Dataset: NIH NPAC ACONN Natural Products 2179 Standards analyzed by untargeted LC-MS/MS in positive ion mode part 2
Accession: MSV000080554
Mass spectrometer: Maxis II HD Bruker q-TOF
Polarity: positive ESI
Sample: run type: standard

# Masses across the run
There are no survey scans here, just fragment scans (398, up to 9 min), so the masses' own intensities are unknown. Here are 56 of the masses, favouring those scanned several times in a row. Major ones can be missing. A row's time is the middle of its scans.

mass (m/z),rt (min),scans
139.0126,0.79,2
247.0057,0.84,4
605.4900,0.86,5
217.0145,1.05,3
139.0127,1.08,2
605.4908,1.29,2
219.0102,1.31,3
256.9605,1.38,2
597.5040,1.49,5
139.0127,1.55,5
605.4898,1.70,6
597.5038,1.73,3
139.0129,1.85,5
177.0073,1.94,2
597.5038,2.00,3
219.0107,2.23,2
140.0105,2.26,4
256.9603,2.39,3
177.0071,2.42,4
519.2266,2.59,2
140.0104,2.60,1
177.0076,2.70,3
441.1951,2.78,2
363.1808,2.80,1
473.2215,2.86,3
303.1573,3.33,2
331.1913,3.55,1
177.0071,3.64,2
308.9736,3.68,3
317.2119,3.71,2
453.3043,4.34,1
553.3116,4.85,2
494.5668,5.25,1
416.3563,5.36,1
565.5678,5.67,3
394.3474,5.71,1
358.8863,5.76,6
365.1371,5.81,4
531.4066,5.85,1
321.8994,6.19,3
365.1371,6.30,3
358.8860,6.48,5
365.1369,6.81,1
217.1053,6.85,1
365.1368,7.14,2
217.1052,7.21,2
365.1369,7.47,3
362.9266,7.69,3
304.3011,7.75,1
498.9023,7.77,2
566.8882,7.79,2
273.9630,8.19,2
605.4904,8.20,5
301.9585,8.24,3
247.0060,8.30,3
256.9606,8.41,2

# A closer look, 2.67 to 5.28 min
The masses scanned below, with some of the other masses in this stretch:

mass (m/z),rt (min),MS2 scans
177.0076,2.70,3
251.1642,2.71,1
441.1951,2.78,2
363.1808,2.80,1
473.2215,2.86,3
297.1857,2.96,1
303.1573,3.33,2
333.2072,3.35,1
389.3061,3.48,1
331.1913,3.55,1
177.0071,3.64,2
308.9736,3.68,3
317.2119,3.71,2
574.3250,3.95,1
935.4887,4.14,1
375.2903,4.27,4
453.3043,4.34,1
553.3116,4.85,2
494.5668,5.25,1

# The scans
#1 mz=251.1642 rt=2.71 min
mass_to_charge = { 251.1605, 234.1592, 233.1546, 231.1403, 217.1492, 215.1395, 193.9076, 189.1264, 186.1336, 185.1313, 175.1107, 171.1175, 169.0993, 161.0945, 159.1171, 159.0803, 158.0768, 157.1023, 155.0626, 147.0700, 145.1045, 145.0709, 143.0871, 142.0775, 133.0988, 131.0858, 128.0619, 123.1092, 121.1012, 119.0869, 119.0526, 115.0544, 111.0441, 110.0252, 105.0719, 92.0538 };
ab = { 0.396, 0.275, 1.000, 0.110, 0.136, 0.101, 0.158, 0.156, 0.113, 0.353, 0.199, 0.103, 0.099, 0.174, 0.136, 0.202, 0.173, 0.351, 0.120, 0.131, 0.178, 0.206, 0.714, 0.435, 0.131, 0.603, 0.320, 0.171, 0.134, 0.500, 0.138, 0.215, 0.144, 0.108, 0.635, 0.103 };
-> CC1CC=C2C1CC1(O)C(=O)CC2(C)C1(C)CO; C15H22O3, [M+H]+. No standard was run.
Candidates for C15H22O3 [M+H]+, with the chance of each:
CC1CC=C2C1CC1(O)C(=O)CC2(C)C1(C)CO: 1.00
something else: 0.00

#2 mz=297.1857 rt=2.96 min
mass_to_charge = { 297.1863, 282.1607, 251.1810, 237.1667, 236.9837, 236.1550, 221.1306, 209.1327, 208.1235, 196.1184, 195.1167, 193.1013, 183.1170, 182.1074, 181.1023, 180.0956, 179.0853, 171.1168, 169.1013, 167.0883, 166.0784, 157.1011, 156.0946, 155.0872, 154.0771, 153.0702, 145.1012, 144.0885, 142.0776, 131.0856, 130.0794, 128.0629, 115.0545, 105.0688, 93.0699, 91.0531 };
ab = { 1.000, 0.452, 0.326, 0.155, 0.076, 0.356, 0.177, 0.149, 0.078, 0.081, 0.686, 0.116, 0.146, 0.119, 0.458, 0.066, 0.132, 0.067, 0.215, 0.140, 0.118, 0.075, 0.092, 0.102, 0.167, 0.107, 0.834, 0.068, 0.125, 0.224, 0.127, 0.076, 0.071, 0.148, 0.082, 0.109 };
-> Ion formula C20H25O2+; adduct and structure open.
Candidates, with the chance of each:
15-Hydroxy-6-en-dehydroabietic acid, CC(C)(O)c1ccc2c(c1)C=CC1C(C)(C(=O)O)CCCC21C as [M+H-H2O]+: 0.07
C=C(C)c1ccc2c(c1)C=CC1C(C)(C(=O)O)CCCC21C as [M+H]+: 0.05
something else: 0.88

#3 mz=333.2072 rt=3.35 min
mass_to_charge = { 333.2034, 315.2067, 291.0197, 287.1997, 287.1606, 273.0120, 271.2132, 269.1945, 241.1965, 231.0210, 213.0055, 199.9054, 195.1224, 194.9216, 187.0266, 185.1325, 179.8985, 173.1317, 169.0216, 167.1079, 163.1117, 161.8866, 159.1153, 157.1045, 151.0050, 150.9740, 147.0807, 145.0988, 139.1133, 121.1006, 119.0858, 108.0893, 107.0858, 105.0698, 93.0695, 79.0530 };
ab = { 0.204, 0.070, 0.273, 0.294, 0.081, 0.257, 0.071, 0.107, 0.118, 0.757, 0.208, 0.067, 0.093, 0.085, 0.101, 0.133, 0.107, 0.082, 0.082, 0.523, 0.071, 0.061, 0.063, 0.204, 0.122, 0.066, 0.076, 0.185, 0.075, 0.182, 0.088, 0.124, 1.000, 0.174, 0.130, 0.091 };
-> Ion formula C20H29O4+; adduct and structure open.

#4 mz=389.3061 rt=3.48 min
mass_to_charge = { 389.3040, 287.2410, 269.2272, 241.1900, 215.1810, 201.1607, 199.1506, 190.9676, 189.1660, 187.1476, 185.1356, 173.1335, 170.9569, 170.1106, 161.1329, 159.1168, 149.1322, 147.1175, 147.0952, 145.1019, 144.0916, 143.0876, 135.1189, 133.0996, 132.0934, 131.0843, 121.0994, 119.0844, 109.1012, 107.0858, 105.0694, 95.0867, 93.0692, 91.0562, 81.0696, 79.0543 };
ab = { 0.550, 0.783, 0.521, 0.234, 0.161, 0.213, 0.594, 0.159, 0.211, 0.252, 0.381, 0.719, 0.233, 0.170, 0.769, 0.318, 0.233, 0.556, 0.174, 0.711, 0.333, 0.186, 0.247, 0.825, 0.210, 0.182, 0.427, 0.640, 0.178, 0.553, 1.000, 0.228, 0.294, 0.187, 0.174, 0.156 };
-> Ion formula C25H41O3+; adduct and structure open.

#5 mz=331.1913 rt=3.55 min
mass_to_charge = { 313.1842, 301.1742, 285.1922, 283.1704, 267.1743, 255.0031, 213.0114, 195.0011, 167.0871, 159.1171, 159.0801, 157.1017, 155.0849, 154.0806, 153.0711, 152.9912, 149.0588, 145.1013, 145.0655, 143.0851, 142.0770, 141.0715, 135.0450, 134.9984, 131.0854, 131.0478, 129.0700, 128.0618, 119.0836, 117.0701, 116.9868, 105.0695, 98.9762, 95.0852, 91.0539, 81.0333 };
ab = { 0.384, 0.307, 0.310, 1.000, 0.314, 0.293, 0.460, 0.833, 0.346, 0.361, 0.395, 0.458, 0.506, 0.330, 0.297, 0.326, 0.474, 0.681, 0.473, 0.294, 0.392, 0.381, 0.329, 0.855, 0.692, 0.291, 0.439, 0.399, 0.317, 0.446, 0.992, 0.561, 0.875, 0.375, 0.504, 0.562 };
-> Ion formula C20H27O4+; adduct and structure open.

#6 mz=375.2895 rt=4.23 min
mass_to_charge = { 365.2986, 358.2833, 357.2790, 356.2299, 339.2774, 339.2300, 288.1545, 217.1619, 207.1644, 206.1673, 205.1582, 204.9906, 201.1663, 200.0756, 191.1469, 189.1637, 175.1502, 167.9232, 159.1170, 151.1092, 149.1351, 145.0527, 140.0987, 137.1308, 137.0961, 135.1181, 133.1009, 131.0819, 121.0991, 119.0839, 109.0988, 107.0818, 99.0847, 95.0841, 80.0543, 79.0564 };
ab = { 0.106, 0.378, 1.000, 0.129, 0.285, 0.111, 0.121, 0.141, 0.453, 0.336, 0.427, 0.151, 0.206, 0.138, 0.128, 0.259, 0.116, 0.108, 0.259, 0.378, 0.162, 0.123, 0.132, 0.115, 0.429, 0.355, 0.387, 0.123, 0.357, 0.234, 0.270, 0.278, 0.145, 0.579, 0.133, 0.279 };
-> Ion formula C24H39O3+; adduct and structure open.

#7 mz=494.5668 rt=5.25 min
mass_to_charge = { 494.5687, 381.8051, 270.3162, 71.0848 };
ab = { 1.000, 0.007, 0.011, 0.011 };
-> Ion formula C34H72N+; adduct and structure open.
Candidates for C34H72N [M]+, with the chance of each:
Dihexadecyldimethylammonium, CCCCCCCCCCCCCCCC[N+](C)(C)CCCCCCCCCCCCCCCC: 0.47
CCC(CCCC(C)CCCC(C)C)CC[N+](C)(C)CCCC(C)CCCC(C)CCCC(C)C: 0.04
bis(2-hexyldecyl)-dimethylazanium, CCCCCCCCC(CCCCCC)C[N+](C)(C)CC(CCCCCC)CCCCCCCC: 0.03
something else: 0.46

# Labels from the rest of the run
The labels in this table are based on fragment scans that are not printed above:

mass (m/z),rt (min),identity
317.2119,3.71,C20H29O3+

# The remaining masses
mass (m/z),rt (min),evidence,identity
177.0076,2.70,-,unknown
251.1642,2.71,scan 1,"CC1CC=C2C1CC1(O)C(=O)CC2(C)C1(C)CO, C15H22O3 [M+H]+"
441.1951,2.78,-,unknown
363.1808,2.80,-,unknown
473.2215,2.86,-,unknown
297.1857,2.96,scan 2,C20H25O2+
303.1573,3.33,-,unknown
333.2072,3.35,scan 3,C20H29O4+
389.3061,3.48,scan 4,C25H41O3+
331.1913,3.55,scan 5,C20H27O4+
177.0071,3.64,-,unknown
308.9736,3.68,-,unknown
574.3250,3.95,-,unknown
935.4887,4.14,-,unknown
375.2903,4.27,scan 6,C24H39O3+
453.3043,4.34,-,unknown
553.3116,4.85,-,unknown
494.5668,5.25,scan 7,C34H72N+